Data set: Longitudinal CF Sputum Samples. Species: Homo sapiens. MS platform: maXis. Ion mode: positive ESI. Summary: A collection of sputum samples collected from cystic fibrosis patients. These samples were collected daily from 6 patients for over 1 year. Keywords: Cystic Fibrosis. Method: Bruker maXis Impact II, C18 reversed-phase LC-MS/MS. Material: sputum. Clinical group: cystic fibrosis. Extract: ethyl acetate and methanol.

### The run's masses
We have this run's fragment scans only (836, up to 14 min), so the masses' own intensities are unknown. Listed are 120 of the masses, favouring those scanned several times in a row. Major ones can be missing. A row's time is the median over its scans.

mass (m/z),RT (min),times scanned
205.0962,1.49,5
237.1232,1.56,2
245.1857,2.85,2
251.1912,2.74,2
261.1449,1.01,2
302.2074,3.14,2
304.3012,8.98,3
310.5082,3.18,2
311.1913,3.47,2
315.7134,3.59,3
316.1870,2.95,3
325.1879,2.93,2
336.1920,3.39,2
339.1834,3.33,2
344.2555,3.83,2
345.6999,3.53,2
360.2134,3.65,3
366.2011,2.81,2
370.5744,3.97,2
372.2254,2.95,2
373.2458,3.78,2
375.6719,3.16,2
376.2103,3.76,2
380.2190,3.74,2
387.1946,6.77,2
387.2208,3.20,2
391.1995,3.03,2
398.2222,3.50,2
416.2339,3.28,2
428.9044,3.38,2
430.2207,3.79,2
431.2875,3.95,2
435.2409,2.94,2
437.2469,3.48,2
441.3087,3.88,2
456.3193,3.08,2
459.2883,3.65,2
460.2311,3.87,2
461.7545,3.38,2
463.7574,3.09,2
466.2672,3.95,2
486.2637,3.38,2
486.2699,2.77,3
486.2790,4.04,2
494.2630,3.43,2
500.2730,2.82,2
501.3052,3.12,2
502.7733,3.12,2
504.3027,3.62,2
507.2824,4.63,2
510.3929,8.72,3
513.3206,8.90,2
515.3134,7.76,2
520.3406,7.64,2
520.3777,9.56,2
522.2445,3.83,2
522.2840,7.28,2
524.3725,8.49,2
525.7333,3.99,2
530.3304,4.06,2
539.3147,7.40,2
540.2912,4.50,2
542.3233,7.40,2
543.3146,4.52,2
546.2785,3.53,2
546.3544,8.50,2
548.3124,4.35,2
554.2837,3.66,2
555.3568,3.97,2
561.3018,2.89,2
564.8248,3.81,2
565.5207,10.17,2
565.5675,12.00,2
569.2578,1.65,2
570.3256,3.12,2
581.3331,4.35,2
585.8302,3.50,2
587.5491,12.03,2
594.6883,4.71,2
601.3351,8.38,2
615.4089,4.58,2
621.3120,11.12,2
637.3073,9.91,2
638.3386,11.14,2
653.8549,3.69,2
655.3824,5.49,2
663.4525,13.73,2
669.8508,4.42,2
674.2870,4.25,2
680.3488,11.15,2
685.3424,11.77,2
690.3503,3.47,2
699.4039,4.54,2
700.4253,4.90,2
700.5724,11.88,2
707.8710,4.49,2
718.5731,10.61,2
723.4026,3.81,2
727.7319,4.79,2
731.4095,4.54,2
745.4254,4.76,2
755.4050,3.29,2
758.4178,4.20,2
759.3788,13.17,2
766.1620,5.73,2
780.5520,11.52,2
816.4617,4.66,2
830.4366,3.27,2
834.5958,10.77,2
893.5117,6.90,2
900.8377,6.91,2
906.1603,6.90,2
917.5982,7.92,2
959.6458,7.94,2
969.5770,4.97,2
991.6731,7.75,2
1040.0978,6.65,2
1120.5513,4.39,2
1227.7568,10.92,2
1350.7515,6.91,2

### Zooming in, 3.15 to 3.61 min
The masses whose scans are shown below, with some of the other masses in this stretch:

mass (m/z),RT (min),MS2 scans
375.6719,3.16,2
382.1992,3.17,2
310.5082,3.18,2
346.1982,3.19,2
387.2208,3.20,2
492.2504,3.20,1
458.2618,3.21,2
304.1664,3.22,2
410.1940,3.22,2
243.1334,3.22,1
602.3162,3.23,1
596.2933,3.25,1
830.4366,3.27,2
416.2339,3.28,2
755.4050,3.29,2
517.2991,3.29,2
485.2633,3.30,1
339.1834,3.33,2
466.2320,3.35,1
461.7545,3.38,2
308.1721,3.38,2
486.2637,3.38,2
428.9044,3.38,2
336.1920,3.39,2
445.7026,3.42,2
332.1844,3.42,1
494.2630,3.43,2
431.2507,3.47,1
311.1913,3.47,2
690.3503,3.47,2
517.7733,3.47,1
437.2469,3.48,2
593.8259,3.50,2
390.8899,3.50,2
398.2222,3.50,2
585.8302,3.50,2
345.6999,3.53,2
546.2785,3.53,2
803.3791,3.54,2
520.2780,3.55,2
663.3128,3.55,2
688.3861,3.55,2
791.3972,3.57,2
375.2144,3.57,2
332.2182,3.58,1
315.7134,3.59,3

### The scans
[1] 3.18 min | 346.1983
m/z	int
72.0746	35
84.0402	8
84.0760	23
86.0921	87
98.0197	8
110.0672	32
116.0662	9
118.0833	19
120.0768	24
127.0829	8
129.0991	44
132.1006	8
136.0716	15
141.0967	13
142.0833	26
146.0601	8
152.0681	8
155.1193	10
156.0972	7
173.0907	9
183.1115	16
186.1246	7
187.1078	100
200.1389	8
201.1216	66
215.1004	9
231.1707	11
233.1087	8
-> Ion formula C15H28N3O6+; adduct and structure open. This scan alone may not settle the call.

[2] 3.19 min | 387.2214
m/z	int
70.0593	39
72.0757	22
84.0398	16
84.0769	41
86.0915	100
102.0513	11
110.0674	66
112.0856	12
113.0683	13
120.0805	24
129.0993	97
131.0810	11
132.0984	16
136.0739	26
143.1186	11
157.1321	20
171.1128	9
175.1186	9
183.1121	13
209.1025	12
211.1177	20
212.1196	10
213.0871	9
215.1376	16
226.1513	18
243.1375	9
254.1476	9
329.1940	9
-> Low-mass fragments fit 143.1186 C7H15N2O+.

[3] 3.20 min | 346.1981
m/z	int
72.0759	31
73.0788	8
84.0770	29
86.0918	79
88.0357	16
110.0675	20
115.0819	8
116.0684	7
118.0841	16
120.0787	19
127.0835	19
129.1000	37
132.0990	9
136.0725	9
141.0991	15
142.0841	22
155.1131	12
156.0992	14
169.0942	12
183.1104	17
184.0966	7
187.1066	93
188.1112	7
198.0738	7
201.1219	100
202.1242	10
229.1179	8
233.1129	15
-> Ion formula C15H28N3O6+; adduct and structure open. This scan alone may not settle the call.

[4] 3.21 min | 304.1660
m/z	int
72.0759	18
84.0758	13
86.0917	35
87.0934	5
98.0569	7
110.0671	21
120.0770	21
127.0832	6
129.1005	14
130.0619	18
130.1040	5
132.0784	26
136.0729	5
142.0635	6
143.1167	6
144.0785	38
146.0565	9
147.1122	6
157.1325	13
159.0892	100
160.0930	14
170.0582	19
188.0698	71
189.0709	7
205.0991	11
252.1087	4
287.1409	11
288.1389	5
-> Ion C16H22N3O3+, likely [M+H]+ of C16H21N3O3; structure open. (p = 0.93). Likely class: Carboxylic acids and derivatives.
Possible structures for C16H21N3O3 [M+H]+ (probability): Val-trp, CC(C)C(N)C(=O)NC(Cc1c[nH]c2ccccc12)C(=O)O (0.14) | tryptophylvaline, CC(C)C(NC(=O)C(N)Cc1c[nH]c2ccccc12)C(=O)O (0.10) | not listed (0.76)

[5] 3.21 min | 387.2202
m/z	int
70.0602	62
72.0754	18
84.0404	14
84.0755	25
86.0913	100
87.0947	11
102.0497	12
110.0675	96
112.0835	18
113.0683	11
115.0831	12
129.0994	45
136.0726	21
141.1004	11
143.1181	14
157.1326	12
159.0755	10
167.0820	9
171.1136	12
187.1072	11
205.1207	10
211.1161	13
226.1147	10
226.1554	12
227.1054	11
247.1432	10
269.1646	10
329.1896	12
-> Low-mass fragments fit 143.1181 C7H15N2O+.

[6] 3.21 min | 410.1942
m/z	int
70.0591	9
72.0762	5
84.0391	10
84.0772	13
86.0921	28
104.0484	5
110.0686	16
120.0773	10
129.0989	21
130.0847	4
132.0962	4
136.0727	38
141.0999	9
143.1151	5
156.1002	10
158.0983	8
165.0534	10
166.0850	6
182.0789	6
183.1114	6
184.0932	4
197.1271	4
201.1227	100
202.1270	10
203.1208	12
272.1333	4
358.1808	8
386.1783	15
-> [M+H]+ of C19H27N3O7; a weak lead is Leu-Asp-Tyr, CC(C)CC(N)C(=O)NC(CC(=O)O)C(=O)NC(Cc1ccc(O)cc1)C(=O)O or something close to it. This scan alone may not settle the call. (p = 0.51)

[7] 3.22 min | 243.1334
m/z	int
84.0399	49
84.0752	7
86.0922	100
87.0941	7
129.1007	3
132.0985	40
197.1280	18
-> Best ion formula, uncertain: C11H19N2O4+. This scan alone may not settle the call. Much of the strong signal is not assigned to this ion.

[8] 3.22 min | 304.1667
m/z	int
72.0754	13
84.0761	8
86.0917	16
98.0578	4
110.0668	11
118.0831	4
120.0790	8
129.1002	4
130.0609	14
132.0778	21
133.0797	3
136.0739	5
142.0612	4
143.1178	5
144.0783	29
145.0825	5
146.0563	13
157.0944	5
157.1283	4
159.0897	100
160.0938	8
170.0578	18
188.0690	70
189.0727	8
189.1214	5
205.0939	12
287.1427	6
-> [M+H]+ of C16H21N3O3; a weak lead is Val-trp, CC(C)C(N)C(=O)NC(Cc1c[nH]c2ccccc12)C(=O)O or something close to it. (p = 0.59)

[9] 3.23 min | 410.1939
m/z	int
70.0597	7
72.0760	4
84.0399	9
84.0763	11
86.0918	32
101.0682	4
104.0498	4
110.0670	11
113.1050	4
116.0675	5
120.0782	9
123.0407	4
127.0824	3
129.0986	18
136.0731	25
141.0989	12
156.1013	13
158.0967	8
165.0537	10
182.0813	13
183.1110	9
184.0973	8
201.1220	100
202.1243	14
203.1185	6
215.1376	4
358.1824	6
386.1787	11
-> [M+H]+ of C19H27N3O7; a weak lead is Asp-Ile-Tyr, CCC(C)C(NC(=O)C(N)CC(=O)O)C(=O)NC(Cc1ccc(O)cc1)C(=O)O or something close to it. (p = 0.52). Likely class: Polypeptides.
Possible structures for C19H27N3O7 [M+H]+ (probability): Asp-Ile-Tyr, CCC(C)C(NC(=O)C(N)CC(=O)O)C(=O)NC(Cc1ccc(O)cc1)C(=O)O (0.32) | Asp-Leu-Tyr, CC(C)CC(NC(=O)C(N)CC(=O)O)C(=O)NC(Cc1ccc(O)cc1)C(=O)O (0.08) | not listed (0.60)

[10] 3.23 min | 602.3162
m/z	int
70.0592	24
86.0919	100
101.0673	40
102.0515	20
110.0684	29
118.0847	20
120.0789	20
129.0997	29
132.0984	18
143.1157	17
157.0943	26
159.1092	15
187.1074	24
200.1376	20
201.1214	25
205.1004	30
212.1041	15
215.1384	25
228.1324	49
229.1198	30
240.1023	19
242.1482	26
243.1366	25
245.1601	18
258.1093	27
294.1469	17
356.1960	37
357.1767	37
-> Ion formula C25H44N7O10+; adduct and structure open. This scan alone may not settle the call. (p = 0.92)

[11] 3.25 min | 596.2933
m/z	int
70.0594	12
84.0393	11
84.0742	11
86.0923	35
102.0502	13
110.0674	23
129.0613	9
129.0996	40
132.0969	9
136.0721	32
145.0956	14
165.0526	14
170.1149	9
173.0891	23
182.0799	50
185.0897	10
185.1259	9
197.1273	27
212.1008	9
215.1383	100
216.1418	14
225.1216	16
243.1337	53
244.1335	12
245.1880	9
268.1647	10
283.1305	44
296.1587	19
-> Low-mass fragments fit 145.0956 C6H13N2O2+.

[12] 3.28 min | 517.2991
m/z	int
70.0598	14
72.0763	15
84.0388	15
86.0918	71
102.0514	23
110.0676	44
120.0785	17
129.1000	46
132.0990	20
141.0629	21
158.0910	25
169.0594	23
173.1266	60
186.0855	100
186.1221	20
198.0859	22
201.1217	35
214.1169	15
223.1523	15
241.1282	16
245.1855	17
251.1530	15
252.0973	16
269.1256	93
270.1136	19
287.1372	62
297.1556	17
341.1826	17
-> Ion C22H41N6O8+, likely [M+H]+ of C22H40N6O8; structure open. (p = 0.90) Likely class: Carboxylic acids and derivatives.

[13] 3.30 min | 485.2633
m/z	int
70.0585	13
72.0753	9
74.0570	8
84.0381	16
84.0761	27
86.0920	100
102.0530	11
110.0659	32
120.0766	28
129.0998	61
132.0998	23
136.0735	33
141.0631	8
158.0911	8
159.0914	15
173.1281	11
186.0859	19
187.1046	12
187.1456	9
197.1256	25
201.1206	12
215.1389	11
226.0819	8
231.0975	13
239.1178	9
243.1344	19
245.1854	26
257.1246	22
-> Best ion formula, uncertain: C22H37N4O8+. This scan alone may not settle the call.

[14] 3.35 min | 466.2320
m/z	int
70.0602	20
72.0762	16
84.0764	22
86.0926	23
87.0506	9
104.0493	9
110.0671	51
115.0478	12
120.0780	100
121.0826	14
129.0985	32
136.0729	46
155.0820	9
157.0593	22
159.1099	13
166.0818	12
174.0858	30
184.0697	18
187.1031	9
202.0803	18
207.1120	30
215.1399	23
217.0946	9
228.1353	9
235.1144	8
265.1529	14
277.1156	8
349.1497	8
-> Ion C21H32N5O7+, likely [M+H]+ of C21H31N5O7; structure open. This scan alone may not settle the call. (p = 0.79).
Possible structures for C21H31N5O7 [M+H]+ (probability): CC(C)C(NC(=O)C(Cc1ccccc1)NC(=O)C(CO)NC(=O)C(N)CC(N)=O)C(=O)O (in silico) (0.11) | not listed (0.89)

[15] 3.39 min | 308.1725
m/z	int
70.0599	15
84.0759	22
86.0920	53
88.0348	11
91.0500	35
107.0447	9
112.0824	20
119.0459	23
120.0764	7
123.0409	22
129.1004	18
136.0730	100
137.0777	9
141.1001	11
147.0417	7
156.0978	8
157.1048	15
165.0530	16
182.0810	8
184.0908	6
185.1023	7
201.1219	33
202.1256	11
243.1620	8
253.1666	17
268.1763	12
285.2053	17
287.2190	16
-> Best ion formula, uncertain: C14H22N5O3+. This spectrum alone may not be enough to confirm it. (p = 0.64)

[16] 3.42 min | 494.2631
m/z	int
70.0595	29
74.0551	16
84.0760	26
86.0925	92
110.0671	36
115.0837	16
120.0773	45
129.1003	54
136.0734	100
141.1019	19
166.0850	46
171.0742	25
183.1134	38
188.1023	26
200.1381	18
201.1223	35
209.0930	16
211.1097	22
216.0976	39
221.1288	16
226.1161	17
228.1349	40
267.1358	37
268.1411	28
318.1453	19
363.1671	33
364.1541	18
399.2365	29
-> Best ion formula, uncertain: C23H36N5O7+. This scan alone may not settle the call. (p = 0.66)

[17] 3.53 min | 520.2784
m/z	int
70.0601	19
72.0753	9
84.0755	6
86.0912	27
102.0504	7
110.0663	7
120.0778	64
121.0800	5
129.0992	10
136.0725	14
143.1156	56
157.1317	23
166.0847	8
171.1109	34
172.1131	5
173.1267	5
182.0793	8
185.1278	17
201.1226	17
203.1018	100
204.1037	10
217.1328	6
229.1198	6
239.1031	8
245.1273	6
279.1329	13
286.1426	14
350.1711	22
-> Best ion formula, uncertain: C25H38N5O7+. (p = 0.71)

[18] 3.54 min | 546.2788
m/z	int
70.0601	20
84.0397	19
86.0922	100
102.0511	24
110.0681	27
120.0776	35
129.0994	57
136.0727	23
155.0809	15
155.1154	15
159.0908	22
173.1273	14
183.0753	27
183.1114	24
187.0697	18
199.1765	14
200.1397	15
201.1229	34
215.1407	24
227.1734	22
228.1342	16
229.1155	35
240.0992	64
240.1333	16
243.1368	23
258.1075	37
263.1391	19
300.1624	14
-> Ion C23H40N5O10+, likely [M+H]+ of C23H39N5O10; structure open. This scan alone may not settle the call. (p = 0.91)

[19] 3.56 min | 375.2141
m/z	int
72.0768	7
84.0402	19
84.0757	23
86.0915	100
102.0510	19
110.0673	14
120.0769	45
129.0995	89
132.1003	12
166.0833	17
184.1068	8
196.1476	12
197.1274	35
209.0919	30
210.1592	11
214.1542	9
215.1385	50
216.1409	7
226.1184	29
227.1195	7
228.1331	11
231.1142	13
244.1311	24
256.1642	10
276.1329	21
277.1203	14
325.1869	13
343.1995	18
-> Best ion formula, uncertain: C20H32NaO5+. This spectrum alone may not be enough to confirm it. Much of the strong signal is not assigned to this ion.

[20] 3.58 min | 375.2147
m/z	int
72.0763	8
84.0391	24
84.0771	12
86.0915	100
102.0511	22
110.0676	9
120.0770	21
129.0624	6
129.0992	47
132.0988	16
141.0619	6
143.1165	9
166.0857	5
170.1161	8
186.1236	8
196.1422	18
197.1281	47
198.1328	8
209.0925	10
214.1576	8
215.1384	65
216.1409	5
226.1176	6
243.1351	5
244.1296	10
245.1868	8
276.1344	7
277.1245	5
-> Best ion formula, uncertain: C17H31N2O7+. This spectrum alone may not be enough to confirm it.

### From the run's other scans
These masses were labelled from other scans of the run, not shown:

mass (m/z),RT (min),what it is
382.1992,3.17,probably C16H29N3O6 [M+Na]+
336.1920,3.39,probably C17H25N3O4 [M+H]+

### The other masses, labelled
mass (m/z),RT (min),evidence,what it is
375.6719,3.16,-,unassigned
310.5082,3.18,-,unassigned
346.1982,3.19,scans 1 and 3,probably C15H28N3O6+
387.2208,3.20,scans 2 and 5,unassigned
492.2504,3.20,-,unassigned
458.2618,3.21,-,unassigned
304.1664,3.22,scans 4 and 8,"tentatively Val-trp or an isomer, C16H21N3O3 [M+H]+"
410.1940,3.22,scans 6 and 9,"tentatively Leu-Asp-Tyr or an isomer, C19H27N3O7 [M+H]+"
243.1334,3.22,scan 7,tentatively C11H19N2O4+ (the spectrum may be mixed)
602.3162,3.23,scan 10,probably C25H44N7O10+
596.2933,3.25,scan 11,unassigned
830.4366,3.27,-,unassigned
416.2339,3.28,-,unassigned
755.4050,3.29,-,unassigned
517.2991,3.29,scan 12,probably C22H40N6O8 [M+H]+
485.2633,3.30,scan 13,tentatively C22H37N4O8+
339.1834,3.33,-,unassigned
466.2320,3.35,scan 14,probably C21H31N5O7 [M+H]+
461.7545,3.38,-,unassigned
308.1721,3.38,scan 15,tentatively C14H22N5O3+
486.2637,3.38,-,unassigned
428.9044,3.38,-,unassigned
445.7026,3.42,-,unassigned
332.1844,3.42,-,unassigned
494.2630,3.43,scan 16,tentatively C23H36N5O7+
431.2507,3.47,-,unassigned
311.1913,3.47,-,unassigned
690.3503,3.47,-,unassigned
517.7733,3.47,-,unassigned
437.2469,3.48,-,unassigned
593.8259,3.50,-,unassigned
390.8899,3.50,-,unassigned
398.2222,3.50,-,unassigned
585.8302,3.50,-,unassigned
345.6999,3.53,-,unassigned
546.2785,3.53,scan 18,probably C23H39N5O10 [M+H]+
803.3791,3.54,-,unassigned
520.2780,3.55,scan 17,tentatively C25H38N5O7+
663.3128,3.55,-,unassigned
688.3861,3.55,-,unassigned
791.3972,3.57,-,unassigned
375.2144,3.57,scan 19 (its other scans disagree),tentatively C20H32NaO5+ (the spectrum may be mixed)
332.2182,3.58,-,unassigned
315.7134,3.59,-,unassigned